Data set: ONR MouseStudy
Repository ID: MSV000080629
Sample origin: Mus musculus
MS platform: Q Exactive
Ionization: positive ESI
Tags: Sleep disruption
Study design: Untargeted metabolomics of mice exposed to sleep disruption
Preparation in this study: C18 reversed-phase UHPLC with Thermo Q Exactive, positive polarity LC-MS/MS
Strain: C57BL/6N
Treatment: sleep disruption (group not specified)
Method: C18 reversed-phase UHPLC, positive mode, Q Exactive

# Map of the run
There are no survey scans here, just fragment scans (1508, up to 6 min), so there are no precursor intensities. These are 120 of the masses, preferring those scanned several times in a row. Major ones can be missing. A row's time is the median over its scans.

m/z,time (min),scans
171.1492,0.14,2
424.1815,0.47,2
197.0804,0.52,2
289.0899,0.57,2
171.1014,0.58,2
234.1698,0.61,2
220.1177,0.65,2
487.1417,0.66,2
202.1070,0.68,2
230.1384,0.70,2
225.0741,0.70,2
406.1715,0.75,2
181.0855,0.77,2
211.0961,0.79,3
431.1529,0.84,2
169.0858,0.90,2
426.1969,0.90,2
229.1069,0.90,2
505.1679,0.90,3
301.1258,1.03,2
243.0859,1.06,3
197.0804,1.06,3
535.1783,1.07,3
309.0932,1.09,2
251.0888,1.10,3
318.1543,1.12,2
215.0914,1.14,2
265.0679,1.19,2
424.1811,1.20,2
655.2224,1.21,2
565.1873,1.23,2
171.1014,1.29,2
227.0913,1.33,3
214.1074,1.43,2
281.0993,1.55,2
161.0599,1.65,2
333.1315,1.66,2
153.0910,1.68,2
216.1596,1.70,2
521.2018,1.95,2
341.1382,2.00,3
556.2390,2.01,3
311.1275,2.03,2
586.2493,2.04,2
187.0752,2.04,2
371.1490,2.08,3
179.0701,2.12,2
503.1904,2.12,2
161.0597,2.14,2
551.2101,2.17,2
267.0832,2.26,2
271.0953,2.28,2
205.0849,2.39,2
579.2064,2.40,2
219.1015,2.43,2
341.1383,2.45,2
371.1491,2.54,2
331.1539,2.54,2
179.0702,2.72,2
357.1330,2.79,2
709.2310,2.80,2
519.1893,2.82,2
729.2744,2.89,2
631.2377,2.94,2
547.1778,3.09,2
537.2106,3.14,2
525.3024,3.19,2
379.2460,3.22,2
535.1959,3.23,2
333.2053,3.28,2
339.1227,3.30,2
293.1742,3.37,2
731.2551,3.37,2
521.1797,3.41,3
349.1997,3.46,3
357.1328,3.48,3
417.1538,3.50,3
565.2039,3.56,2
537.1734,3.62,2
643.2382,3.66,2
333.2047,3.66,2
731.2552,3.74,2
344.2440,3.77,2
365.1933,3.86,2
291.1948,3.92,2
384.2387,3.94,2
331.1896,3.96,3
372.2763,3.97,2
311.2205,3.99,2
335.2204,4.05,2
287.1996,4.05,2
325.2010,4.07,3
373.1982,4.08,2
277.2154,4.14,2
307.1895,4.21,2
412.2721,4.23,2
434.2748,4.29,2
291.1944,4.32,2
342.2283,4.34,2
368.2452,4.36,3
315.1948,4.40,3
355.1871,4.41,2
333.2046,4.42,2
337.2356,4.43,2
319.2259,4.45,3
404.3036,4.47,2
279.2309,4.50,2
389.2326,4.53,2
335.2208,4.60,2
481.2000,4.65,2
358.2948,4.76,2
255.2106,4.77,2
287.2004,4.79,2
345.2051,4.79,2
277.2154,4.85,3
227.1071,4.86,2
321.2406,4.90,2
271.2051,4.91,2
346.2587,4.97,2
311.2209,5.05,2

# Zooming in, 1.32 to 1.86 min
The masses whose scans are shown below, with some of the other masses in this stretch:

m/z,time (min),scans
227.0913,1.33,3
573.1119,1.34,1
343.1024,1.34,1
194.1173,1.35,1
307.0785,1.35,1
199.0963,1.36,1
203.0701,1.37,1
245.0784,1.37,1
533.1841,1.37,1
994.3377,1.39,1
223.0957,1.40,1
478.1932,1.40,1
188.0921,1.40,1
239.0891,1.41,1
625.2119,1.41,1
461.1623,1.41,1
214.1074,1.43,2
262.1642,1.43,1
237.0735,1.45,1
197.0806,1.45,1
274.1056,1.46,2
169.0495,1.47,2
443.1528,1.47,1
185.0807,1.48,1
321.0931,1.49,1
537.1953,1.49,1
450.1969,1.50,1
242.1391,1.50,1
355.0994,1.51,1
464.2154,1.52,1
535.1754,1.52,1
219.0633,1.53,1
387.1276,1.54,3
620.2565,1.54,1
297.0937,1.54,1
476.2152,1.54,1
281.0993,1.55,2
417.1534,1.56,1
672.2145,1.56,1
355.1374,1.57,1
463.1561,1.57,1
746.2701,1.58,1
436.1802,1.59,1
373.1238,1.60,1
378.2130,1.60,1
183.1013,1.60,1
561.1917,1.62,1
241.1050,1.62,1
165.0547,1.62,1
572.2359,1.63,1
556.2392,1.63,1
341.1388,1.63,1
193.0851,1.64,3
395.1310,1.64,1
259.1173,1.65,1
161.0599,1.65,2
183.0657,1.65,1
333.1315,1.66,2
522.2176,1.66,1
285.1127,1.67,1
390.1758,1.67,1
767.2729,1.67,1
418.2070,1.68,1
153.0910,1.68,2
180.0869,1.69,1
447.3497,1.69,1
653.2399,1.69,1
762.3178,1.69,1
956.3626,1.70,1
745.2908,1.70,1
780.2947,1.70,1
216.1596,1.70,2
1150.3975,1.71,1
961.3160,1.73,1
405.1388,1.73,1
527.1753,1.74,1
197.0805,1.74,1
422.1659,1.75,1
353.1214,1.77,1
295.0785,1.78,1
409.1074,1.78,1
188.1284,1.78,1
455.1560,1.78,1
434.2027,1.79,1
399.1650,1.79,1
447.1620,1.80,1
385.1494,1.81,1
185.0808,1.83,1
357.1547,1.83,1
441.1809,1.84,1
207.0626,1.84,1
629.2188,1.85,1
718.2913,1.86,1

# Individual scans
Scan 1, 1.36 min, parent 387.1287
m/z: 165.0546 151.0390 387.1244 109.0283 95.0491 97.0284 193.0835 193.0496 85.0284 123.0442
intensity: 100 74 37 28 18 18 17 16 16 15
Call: Small ions: 85.0284 C4H5O2+. Ranked ion formulas (unconfirmed): C18H19N4O6+ 0.19. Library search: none.

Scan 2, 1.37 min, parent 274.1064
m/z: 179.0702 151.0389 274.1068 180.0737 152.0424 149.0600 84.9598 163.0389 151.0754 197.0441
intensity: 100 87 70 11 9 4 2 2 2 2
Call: Tentative composition C13H17NNaO4+. A better scan would help confirm this. Estimated probability 0.67.
Peaks: 149.0600 = C9H9O2+ | 151.0389 = C8H7O3+ | 179.0702 = C10H11O3+ | 274.1068 = C13H17NNaO4+ (precursor)
Candidates for C13H17NO4 [M+Na]+, with the chance of each: 14% CCOC(=O)C(Cc1ccc(O)cc1)NC(C)=O | 86% none of these

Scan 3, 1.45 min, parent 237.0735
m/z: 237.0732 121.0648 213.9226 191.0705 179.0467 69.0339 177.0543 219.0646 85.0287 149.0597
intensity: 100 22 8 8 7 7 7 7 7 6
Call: Ion C10H14NaO5+, likely [M+Na]+ of C10H14O5; structure open. Another ion of the same compound would help confirm this. Estimated probability 0.82.
Peaks: 69.0339 = C4H5O+ | 85.0287 = C4H5O2+ | 149.0597 = C9H9O2+ | 177.0543 = C10H9O3+ | 237.0732 = C10H14NaO5+ (precursor)

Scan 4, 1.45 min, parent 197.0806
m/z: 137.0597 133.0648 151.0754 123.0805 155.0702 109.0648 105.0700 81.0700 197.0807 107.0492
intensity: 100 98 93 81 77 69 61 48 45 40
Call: Composition C10H13O4+; not identified further. Estimated probability 0.99.
Peaks: 81.0700 = C6H9+ | 105.0700 = C8H9+ | 107.0492 = C7H7O+ | 109.0648 = C7H9O+ | 123.0805 = C8H11O+ | 133.0648 = C9H9O+ | 151.0754 = C9H11O2+ | 155.0702 = C8H11O3+ | 197.0807 = C10H13O4+ (precursor)

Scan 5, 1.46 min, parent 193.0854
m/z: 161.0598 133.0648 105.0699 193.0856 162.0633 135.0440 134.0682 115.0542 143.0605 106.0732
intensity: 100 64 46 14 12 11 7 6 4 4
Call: Composition C11H13O3+; not identified further. Estimated probability 1.00. Likely class: Phenols.
Peaks: 105.0699 = C8H9+ | 115.0542 = C9H7+ | 133.0648 = C9H9O+ | 135.0440 = C8H7O2+ | 161.0598 = C10H9O2+ | 193.0856 = C11H13O3+ (precursor)

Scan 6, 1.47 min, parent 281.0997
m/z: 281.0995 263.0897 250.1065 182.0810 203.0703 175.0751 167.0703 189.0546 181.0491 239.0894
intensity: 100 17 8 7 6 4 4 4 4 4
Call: Tentative composition C12H18NaO6+. Estimated probability 0.59.
Peaks: 167.0703 = C9H11O3+ | 175.0751 = C11H11O2+ | 181.0491 = C9H9O4+ | 189.0546 = C11H9O3+ | 203.0703 = C12H11O3+ | 239.0894 = C10H16NaO5+ | 263.0897 = C12H16NaO5+ | 281.0995 = C12H18NaO6+ (precursor)

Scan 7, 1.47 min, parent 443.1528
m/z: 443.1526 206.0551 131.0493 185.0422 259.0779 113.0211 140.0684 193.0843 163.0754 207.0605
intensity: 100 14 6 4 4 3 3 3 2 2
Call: Ion C18H28NaO11+, likely [M+Na]+ of C18H28O11; structure open. Estimated probability 0.95.
Peaks: 113.0211 = C3H6NaO3+ | 131.0493 = C9H7O+ | 163.0754 = C10H11O2+ | 185.0422 = C6H10NaO5+ | 193.0843 = C9H14NaO3+ | 206.0551 = C9H11NaO4+• | 259.0779 = C9H16NaO7+ | 443.1526 = C18H28NaO11+ (precursor)

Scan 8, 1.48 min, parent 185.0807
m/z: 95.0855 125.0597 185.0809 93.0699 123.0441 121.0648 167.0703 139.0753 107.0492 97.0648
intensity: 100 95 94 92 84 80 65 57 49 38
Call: Ion C9H13O4+, likely [M+H]+ of C9H12O4; structure open. Estimated probability 0.96.
Peaks: 93.0699 = C7H9+ | 95.0855 = C7H11+ | 97.0648 = C6H9O+ | 107.0492 = C7H7O+ | 123.0441 = C7H7O2+ | 125.0597 = C7H9O2+ | 139.0753 = C8H11O2+ | 167.0703 = C9H11O3+ | 185.0809 = C9H13O4+ (precursor)

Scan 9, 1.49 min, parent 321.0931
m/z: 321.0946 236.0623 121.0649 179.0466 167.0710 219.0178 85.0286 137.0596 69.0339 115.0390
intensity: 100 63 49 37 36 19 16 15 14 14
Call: Small ions: 167.0710 C9H11O3+, 115.0390 C5H7O3+, 85.0286 C4H5O2+, 69.0339 C4H5O+. No confident formula. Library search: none.

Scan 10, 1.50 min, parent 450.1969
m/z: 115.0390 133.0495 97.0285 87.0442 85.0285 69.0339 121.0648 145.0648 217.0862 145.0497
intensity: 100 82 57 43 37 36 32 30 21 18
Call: [M+NH4]+ of C19H28O11: osmanthuside H, OCC1(O)COC(OCC2OC(OCCc3ccc(O)cc3)C(O)C(O)C2O)C1O, or an isomer much like it. Estimated probability 0.92. Likely class: Phenols.
Peaks: 69.0339 = C4H5O+ | 85.0285 = C4H5O2+ | 87.0442 = C4H7O2+ | 97.0285 = C5H5O2+ | 115.0390 = C5H7O3+ | 133.0495 = C5H9O4+ | 145.0497 = C6H9O4+ | 145.0648 = C10H9O+ | 217.0862 = C13H13O3+

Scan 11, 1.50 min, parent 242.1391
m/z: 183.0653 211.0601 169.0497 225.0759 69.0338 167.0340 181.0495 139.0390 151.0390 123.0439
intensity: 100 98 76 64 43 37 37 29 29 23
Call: Ion C12H20NO4+, likely [M+NH4]+ of C12H16O4; structure open. Estimated probability 0.76.
Peaks: 69.0338 = C4H5O+ | 123.0439 = C7H7O2+ | 139.0390 = C7H7O3+ | 169.0497 = C8H9O4+ | 183.0653 = C9H11O4+

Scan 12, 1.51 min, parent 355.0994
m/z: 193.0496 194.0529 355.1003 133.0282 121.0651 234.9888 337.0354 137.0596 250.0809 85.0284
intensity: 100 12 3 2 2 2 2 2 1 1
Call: Tentatively Scopolin, COc1cc2ccc(=O)oc2cc1OC1OC(CO)C(O)C(O)C1O or a related isomer (C16H18O9, [M+H]+). Estimated probability 0.63. Likely class: Coumarins and derivatives.
Peaks: 193.0496 = C10H9O4+ | 355.1003 = C16H19O9+ (precursor)

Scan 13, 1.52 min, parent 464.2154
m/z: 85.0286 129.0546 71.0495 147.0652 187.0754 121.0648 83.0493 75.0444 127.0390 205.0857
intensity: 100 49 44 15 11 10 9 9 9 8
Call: Ion C20H34NO11+, likely [M+NH4]+ of C20H30O11; structure open. Estimated probability 0.98. Likely class: Organooxygen compounds.
Peaks: 71.0495 = C4H7O+ | 75.0444 = C3H7O2+ | 83.0493 = C5H7O+ | 85.0286 = C4H5O2+ | 127.0390 = C6H7O3+ | 129.0546 = C6H9O3+ | 147.0652 = C6H11O4+ | 187.0754 = C12H11O2+ | 205.0857 = C12H13O3+
Candidates for C20H30O11 [M+NH4]+, with the chance of each: 8% crosatoside B, CC1OC(OC2C(OCCc3ccc(O)cc3)OC(CO)C(O)C2O)C(O)C(O)C1O | 7% CC1OC(OCC2OC(Oc3ccc(CCO)cc3)C(O)C(O)C2O)C(O)C(O)C1O | 5% CC1OC(OCC2OC(OCCc3ccc(O)cc3)C(O)C(O)C2O)C(O)C(O)C1O | 80% none of these

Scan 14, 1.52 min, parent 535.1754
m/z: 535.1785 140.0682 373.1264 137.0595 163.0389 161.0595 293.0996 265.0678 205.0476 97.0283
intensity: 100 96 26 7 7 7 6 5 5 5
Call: Tentative composition C24H32NaO12+. A better scan would help confirm this.

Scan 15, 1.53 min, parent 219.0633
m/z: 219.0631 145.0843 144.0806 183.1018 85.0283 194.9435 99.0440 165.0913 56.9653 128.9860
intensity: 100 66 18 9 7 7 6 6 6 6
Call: Tentative composition C10H12NaO4+. Another ion of the same compound would help confirm this.

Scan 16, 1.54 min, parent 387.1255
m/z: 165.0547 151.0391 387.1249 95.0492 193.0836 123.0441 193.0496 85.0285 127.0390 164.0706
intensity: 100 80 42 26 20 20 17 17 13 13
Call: Small ions: 85.0285 C4H5O2+. No confident formula. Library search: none.

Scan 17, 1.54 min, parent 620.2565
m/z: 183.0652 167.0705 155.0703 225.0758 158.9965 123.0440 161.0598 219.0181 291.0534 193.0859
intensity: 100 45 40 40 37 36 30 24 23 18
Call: Composition C27H42NO15+; not identified further. Estimated probability 1.00.
Peaks: 123.0440 = C7H7O2+ | 155.0703 = C8H11O3+ | 161.0598 = C10H9O2+ | 167.0705 = C9H11O3+ | 183.0652 = C9H11O4+ | 193.0859 = C11H13O3+ | 225.0758 = C11H13O5+ | 291.0534 = C17H9NO4+•

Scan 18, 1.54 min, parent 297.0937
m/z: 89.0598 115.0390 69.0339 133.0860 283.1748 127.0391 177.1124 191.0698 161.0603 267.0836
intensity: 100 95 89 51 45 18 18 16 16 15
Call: Mass differences fit CH2O to 267.0836. Small ions: 127.0391 C6H7O3+, 115.0390 C5H7O3+, 89.0598 C4H9O2+, 69.0339 C4H5O+. Possible markers: 89.0598 (polyethylene glycol unit). Ranked ion formulas (unconfirmed): C12H18NaO7+ 0.18. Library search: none.

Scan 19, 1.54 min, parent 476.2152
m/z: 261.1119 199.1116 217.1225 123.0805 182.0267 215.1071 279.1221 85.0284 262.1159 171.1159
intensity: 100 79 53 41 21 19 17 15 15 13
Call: Ion C21H34NO11+, likely [M+NH4]+ of C21H30O11; structure open. Estimated probability 0.95.
Peaks: 85.0284 = C4H5O2+ | 123.0805 = C8H11O+ | 171.1159 = C13H15+ | 199.1116 = C14H15O+ | 215.1071 = C14H15O2+ | 217.1225 = C14H17O2+ | 261.1119 = C15H17O4+ | 279.1221 = C15H19O5+
Candidates for C21H30O11 [M+NH4]+, with the chance of each: 15% CC(C=CC1(O)C2(C)CC(OC3OC(CO)C(O)C(O)C3O)CC1(C)C(=O)O2)=CC(=O)O | 10% CC(C=CC1(O)C2(C)CC(OCC3OC(O)C(O)C(O)C3O)CC1(C)C(=O)O2)=CC(=O)O | 6% CC1C(OC2OC(CO)C(O)C(O)C2O)CCC2(C)C(O)c3ccoc3C(O)(C(=O)O)C12 | 69% none of these

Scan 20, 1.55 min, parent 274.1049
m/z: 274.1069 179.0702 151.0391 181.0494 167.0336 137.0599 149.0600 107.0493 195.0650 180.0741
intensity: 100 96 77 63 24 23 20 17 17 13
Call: Small ions: 107.0493 C7H7O+. No confident formula. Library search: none.

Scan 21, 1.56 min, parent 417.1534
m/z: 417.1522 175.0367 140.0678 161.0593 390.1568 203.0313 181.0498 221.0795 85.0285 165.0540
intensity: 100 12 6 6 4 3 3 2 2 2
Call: Small ions: 85.0285 C4H5O2+. No confident formula. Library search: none.

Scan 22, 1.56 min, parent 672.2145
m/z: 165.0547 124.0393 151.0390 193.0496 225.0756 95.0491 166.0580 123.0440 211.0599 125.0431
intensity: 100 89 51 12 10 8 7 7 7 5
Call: Tentative composition C29H38NO17+. Estimated probability 0.59.
Peaks: 95.0491 = C6H7O+ | 123.0440 = C7H7O2+ | 124.0393 = C6H6NO2+ | 151.0390 = C8H7O3+ | 165.0547 = C9H9O3+ | 193.0496 = C10H9O4+ | 211.0599 = C10H11O5+ | 225.0756 = C11H13O5+

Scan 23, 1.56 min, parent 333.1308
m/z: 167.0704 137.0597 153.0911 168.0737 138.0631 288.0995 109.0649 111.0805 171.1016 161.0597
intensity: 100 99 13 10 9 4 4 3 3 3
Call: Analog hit: Epiafzelechin Trimethyl Ether | COc1ccc(C2Oc3cc(OC)cc(OC)c3CC2O)cc1 | [M+H]+ | delta +15.9949 | +O. Likely C18H20O6, observed as [M+H]+. The formula is firmer than the structure.
Peaks: 109.0649 = C7H9O+ | 161.0597 = C10H9O2+ | 167.0704 = C9H11O3+

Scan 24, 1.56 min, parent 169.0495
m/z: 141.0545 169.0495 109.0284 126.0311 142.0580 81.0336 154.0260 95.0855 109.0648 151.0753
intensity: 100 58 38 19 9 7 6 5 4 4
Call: Composition C8H9O4+; not identified further. Estimated probability 1.00.
Peaks: 81.0336 = C5H5O+ | 109.0284 = C6H5O2+ | 126.0311 = C6H6O3+• | 141.0545 = C7H9O3+ | 169.0495 = C8H9O4+ (precursor)

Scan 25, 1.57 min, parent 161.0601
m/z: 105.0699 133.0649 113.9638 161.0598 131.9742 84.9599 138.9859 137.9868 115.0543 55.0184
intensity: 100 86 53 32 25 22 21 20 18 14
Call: Composition C10H9O2+; not identified further. Estimated probability 1.00.
Peaks: 55.0184 = C3H3O+ | 105.0699 = C8H9+ | 115.0543 = C9H7+ | 133.0649 = C9H9O+ | 161.0598 = C10H9O2+ (precursor)

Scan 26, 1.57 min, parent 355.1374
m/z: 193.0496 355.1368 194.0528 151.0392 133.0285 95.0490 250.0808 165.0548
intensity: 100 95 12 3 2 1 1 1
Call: Tentative composition C15H24NaO8+. Estimated probability 0.58.
Peaks: 193.0496 = C10H9O4+ | 355.1368 = C15H24NaO8+ (precursor)

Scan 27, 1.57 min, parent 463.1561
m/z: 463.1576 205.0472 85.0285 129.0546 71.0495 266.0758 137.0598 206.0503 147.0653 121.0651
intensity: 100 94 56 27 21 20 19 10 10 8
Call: Ion C21H28NaO10+, likely [M+Na]+ of C21H28O10; structure open. Estimated probability 0.93.
Peaks: 71.0495 = C4H7O+ | 85.0285 = C4H5O2+ | 129.0546 = C6H9O3+ | 147.0653 = C6H11O4+ | 205.0472 = C9H10NaO4+ | 266.0758 = C11H15NaO6+• | 463.1576 = C21H28NaO10+ (precursor)
Candidates for C21H28O10 [M+Na]+, with the chance of each: 35% COc1cc(C(O)C(CO)Oc2c(OC)cc(C(O)C(O)CO)cc2OC)ccc1O | 65% none of these

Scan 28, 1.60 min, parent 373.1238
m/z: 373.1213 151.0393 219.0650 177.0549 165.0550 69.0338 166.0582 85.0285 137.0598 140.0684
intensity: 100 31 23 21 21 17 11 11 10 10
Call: Small ions: 85.0285 C4H5O2+, 69.0338 C4H5O+. Ranked ion formulas (unconfirmed): C15H21N2O9+ 0.40. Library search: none.

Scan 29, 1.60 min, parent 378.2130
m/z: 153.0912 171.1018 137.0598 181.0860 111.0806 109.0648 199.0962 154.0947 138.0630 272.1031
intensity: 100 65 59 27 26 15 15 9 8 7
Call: No confident formula. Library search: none.

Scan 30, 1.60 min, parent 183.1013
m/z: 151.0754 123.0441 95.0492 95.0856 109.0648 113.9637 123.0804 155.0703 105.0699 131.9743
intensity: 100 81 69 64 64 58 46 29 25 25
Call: Ion C10H15O3+, likely [M+H]+ of C10H14O3; structure open. A better scan would help confirm this. Estimated probability 0.75.
Peaks: 95.0492 = C6H7O+ | 95.0856 = C7H11+ | 105.0699 = C8H9+ | 109.0648 = C7H9O+ | 123.0441 = C7H7O2+ | 123.0804 = C8H11O+ | 151.0754 = C9H11O2+ | 155.0703 = C8H11O3+

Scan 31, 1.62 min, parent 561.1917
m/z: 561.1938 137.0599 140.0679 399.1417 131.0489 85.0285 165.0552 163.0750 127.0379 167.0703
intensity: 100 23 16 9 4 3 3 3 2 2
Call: Tentative composition C26H34NaO12+. Estimated probability 0.61.
Peaks: 85.0285 = C4H5O2+ | 131.0489 = C9H7O+ | 163.0750 = C10H11O2+ | 165.0552 = C9H9O3+ | 167.0703 = C9H11O3+ | 399.1417 = C20H24NaO7+ | 561.1938 = C26H34NaO12+ (precursor)

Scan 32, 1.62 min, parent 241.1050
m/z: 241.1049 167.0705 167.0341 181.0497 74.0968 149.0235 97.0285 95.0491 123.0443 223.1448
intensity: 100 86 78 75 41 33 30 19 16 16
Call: Small ions: 74.0968 C4H12N+. No confident formula. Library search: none.

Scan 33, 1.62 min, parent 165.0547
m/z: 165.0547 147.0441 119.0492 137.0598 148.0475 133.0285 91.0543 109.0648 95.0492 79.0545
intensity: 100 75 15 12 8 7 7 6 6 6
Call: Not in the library, but it fragments like Pyrenocine A (CC=CC(=O)c1c(OC)cc(=O)oc1C) offset by -44.0262 = -C2H4O. Ion C9H9O3+, neutral C9H8O3. The formula is firmer than the structure.
Peaks: 79.0545 = C6H7+ | 91.0543 = C7H7+ | 95.0492 = C6H7O+ | 119.0492 = C8H7O+ | 147.0441 = C9H7O2+ | 165.0547 = C9H9O3+ (precursor)

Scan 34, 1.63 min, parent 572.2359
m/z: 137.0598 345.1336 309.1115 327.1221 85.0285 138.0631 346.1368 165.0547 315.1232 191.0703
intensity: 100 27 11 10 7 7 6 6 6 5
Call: Ion C26H38NO13+, likely [M+NH4]+ of C26H34O13; structure open. Estimated probability 0.98.
Peaks: 85.0285 = C4H5O2+ | 165.0547 = C9H9O3+ | 191.0703 = C11H11O3+ | 309.1115 = C19H17O4+ | 315.1232 = C18H19O5+ | 345.1336 = C19H21O6+
Candidates for C26H34O13 [M+NH4]+, with the chance of each: 6% COc1cc(C2OCC(O)(Cc3ccc(OC4OC(CO)C(O)C(O)C4O)c(OC)c3)C2(O)CO)ccc1O | 4% COc1cc(CC2(O)COC(c3ccc(OC4OC(CO)C(O)C(O)C4O)c(OC)c3)C2(O)CO)ccc1O | 90% none of these

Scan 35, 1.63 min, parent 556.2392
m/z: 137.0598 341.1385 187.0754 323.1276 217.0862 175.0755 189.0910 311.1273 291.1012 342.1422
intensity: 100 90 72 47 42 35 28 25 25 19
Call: [M+NH4]+ of C26H34O12: COc1cc(C(O)C2COC(c3ccc(OC4OC(CO)C(O)C(O)C4O)c(OC)c3)C2CO)ccc1O, or an isomer much like it. Estimated probability 0.92. Likely class: Lignan glycosides.
Peaks: 175.0755 = C11H11O2+ | 187.0754 = C12H11O2+ | 189.0910 = C12H13O2+ | 217.0862 = C13H13O3+ | 291.1012 = C19H15O3+
Candidates for C26H34O12 [M+NH4]+, with the chance of each: 8% olivil 4-O-glucopyranoside, COc1cc(CC2(O)COC(c3ccc(OC4OC(CO)C(O)C(O)C4O)c(OC)c3)C2CO)ccc1O | 8% COc1cc(C(O)C2COC(c3ccc(OC4OC(CO)C(O)C(O)C4O)c(OC)c3)C2CO)ccc1O | 6% Olivil 4'-O-glucoside, COc1cc(C2OCC(O)(Cc3ccc(OC4OC(CO)C(O)C(O)C4O)c(OC)c3)C2CO)ccc1O | 5% COc1cc2c(cc1O)CC(O)(CO)C(CO)C2c1ccc(OC2OC(CO)C(O)C(O)C2O)c(OC)c1 | 4% Tanegoside (Not validated), COc1cc(C2OCC(C(OC3OC(CO)C(O)C(O)C3O)c3ccc(O)c(OC)c3)C2CO)ccc1O | 69% none of these

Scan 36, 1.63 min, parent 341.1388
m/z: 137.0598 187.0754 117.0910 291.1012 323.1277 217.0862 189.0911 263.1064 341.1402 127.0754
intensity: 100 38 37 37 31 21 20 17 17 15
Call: Composition C20H21O5+; not identified further. Estimated probability 1.00.
Peaks: 117.0910 = C6H13O2+ | 127.0754 = C7H11O2+ | 187.0754 = C12H11O2+ | 189.0911 = C12H13O2+ | 217.0862 = C13H13O3+ | 263.1064 = C18H15O2+ | 291.1012 = C19H15O3+ | 323.1277 = C20H19O4+ | 341.1402 = C20H21O5+ (precursor)

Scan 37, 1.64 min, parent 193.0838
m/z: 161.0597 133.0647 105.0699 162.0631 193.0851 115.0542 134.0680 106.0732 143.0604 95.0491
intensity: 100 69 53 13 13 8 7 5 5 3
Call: No confident formula. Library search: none.

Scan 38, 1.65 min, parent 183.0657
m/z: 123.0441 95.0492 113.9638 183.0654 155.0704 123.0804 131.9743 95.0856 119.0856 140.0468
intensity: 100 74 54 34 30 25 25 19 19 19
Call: Tentatively Syringaldehyde, COc1cc(C=O)cc(OC)c1O or a related isomer (C9H10O4, [M+H]+). Estimated probability 0.54. Likely class: Phenols.
Peaks: 95.0492 = C6H7O+ | 95.0856 = C7H11+ | 123.0441 = C7H7O2+ | 140.0468 = C7H8O3+• | 155.0704 = C8H11O3+ | 183.0654 = C9H11O4+ (precursor)
Candidates for C9H10O4 [M+H]+, with the chance of each: 19% Syringaldehyde, COc1cc(C=O)cc(OC)c1O | 81% none of these

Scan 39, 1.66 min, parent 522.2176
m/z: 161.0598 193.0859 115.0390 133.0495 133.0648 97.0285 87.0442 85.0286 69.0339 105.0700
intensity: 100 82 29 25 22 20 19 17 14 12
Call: Ion C22H36NO13+, likely [M+NH4]+ of C22H32O13; structure open. Estimated probability 0.98. Likely class: Organooxygen compounds.
Peaks: 69.0339 = C4H5O+ | 85.0286 = C4H5O2+ | 87.0442 = C4H7O2+ | 97.0285 = C5H5O2+ | 105.0700 = C8H9+ | 115.0390 = C5H7O3+ | 133.0495 = C5H9O4+ | 133.0648 = C9H9O+ | 161.0598 = C10H9O2+ | 193.0859 = C11H13O3+
Candidates for C22H32O13 [M+NH4]+, with the chance of each: 28% Tinosinen, COc1cc(C=CCO)cc(OC)c1OC1OC(CO)C(O)C(OC2OCC(O)(CO)C2O)C1O | 19% COc1cc(C=CCO)cc(OC)c1OC1OC(CO)C(O)C(O)C1OC1OCC(O)(CO)C1O | 5% COc1cc(C=CCO)cc(OC2OC(CO)C(O)C(O)C2OC2OCC(O)(CO)C2O)c1OC | 5% COc1cc(C=CCO)cc(OC)c1OC1OCC(O)(COC2OC(CO)C(O)C(O)C2O)C1O | 5% COc1cc(C=CCO)cc(OC)c1OC1OC(COC2OCC(O)(CO)C2O)C(O)C(O)C1O | 38% none of these

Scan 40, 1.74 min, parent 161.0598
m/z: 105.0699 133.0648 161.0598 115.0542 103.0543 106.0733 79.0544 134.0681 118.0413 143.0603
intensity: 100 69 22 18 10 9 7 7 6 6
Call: Composition C10H9O2+; not identified further. Estimated probability 1.00.
Peaks: 79.0544 = C6H7+ | 103.0543 = C8H7+ | 105.0699 = C8H9+ | 115.0542 = C9H7+ | 133.0648 = C9H9O+ | 161.0598 = C10H9O2+ (precursor)
Candidates for C10H8O2 [M+H]+, with the chance of each: 9% Viburtinal, Cc1cocc2c(C=O)ccc1-2 | 4% 3-methyl-1-benzofuran-7-carbaldehyde, Cc1coc2c(C=O)cccc12 | 87% none of these

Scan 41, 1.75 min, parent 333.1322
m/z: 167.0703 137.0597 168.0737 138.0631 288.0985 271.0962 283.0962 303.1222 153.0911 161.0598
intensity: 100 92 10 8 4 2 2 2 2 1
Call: Composition C18H21O6+; not identified further. Estimated probability 1.00.
Peaks: 167.0703 = C9H11O3+

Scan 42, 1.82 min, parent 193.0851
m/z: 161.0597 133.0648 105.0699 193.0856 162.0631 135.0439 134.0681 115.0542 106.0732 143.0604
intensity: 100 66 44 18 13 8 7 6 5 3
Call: Composition C11H13O3+; not identified further. Estimated probability 1.00. Likely class: Phenols.
Peaks: 105.0699 = C8H9+ | 115.0542 = C9H7+ | 133.0648 = C9H9O+ | 135.0439 = C8H7O2+ | 161.0597 = C10H9O2+ | 193.0856 = C11H13O3+ (precursor)

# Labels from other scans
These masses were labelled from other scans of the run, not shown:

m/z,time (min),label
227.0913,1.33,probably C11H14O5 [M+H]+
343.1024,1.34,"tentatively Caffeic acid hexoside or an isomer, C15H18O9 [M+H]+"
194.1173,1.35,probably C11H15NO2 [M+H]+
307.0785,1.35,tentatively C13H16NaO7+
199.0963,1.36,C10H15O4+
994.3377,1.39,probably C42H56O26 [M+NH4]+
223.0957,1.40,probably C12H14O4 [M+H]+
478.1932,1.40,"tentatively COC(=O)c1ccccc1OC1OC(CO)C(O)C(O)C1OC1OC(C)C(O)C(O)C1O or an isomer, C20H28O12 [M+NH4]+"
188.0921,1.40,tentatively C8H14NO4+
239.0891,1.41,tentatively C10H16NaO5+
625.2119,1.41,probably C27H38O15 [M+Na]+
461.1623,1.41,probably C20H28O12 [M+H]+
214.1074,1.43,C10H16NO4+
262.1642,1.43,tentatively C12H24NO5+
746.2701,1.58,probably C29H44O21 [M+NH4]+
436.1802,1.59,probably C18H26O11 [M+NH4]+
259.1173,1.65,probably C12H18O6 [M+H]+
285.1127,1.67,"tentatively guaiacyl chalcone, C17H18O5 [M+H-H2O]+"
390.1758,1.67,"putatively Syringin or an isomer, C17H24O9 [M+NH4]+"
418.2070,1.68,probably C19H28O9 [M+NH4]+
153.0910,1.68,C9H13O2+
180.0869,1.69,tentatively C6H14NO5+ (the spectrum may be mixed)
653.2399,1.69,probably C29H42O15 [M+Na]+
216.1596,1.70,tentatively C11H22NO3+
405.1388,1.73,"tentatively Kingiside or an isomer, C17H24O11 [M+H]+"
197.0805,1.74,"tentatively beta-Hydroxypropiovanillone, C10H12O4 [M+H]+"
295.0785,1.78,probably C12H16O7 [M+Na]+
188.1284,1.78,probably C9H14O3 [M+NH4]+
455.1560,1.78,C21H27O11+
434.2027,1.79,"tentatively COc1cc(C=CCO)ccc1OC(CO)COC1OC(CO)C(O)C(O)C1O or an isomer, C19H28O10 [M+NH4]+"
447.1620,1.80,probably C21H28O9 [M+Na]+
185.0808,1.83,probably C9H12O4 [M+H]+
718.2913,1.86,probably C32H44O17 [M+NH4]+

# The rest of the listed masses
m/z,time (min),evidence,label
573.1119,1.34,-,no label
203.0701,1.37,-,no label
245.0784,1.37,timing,probably [M+Na]+ of the molecule that gives 223.0957 (C12H14O4)
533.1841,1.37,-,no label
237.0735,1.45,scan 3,probably C10H14O5 [M+Na]+
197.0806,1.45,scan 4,C10H13O4+
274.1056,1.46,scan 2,tentatively C13H17NNaO4+
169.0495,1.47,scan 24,C8H9O4+
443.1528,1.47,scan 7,probably C18H28O11 [M+Na]+
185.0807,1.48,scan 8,probably C9H12O4 [M+H]+
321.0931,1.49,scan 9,no label
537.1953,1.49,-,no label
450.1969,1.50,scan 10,"osmanthuside H or an isomer, C19H28O11 [M+NH4]+"
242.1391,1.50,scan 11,probably C12H16O4 [M+NH4]+
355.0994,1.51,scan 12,"tentatively Scopolin or an isomer, C16H18O9 [M+H]+"
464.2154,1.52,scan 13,probably C20H30O11 [M+NH4]+
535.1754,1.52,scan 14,tentatively C24H32NaO12+
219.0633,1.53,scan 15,tentatively C10H12NaO4+
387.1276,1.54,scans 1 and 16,no label
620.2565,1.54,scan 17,C27H42NO15+
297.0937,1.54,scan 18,no label
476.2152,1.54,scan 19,probably C21H30O11 [M+NH4]+
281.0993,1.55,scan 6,tentatively C12H18NaO6+
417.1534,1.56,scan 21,no label
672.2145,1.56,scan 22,tentatively C29H38NO17+
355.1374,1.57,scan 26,tentatively C15H24NaO8+
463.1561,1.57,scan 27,probably C21H28O10 [M+Na]+
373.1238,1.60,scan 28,no label
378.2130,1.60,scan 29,no label
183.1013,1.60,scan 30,probably C10H14O3 [M+H]+
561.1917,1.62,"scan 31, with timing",probably [M+Na]+ of the molecule that gives 556.2392 (C26H34O12)
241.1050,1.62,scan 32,no label
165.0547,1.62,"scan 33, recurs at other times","C9H9O3+ (perhaps background, or a peak's tail)"
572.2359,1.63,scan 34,probably C26H34O13 [M+NH4]+
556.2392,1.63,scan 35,"COc1cc(C(O)C2COC(c3ccc(OC4OC(CO)C(O)C(O)C4O)c(OC)c3)C2CO)ccc1O or an isomer, C26H34O12 [M+NH4]+"
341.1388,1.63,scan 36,C20H21O5+
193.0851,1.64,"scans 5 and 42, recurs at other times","C11H13O3+ (perhaps background, or a peak's tail)"
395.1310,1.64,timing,probably [M+Na]+ of the molecule that gives 390.1758 (putatively Syringin or an isomer)
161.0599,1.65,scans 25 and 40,C10H9O2+
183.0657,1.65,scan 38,"tentatively Syringaldehyde or an isomer, C9H10O4 [M+H]+"
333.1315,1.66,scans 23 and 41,probably C18H20O6 [M+H]+
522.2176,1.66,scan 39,probably C22H32O13 [M+NH4]+
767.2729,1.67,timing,probably [2M+Na]+ of the molecule that gives 390.1758 (putatively Syringin or an isomer)
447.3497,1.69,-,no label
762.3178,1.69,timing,probably [2M+NH4]+ of the molecule that gives 390.1758 (putatively Syringin or an isomer)
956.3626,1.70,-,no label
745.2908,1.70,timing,probably [2M+H]+ of the molecule that gives 390.1758 (putatively Syringin or an isomer)
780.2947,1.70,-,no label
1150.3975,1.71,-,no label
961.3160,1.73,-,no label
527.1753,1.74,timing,probably [M+Na]+ of the molecule that gives 522.2176 (C22H32O13)
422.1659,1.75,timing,probably [M+NH4]+ of the molecule that gives 405.1388 (tentatively Kingiside or an isomer)
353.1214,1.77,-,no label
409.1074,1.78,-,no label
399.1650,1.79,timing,probably [M+H-H2O]+ of the molecule that gives 434.2027 (tentatively COc1cc(C=CCO)ccc1OC(CO)COC1OC(CO)C(O)C(O)C1O or an isomer)
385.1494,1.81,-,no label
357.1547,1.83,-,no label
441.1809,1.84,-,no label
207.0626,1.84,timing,probably [M+Na]+ of the molecule that gives 185.0808 (C9H12O4)
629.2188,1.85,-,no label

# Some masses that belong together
- At 1.40 min, 2 masses probably come from one molecule, C12H14O4: 223.0957 [M+H]+ and 245.0784 [M+Na]+.
- At 1.63 min, 2 masses probably come from one molecule, COc1cc(C(O)C2COC(c3ccc(OC4OC(CO)C(O)C(O)C4O)c(OC)c3)C2CO)ccc1O or an isomer (C26H34O12): 556.2392 [M+NH4]+ and 561.1917 [M+Na]+.
- At 1.66 min, 2 masses probably come from one molecule, C22H32O13: 522.2176 [M+NH4]+ and 527.1753 [M+Na]+.
- At 1.67 min, 5 masses probably come from one molecule, putatively Syringin or an isomer (C17H24O9): 390.1758 [M+NH4]+, 395.1310 [M+Na]+, 745.2908 [2M+H]+, 767.2729 [2M+Na]+ and 762.3178 [2M+NH4]+.
- At 1.73 min, 2 masses probably come from one molecule, tentatively Kingiside or an isomer (C17H24O11): 405.1388 [M+H]+ and 422.1659 [M+NH4]+.
- At 1.79 min, 2 masses probably come from one molecule, tentatively COc1cc(C=CCO)ccc1OC(CO)COC1OC(CO)C(O)C(O)C1O or an isomer (C19H28O10): 434.2027 [M+NH4]+ and 399.1650 [M+H-H2O]+.
- At 1.83 min, 2 masses probably come from one molecule, C9H12O4: 185.0808 [M+H]+ and 207.0626 [M+Na]+.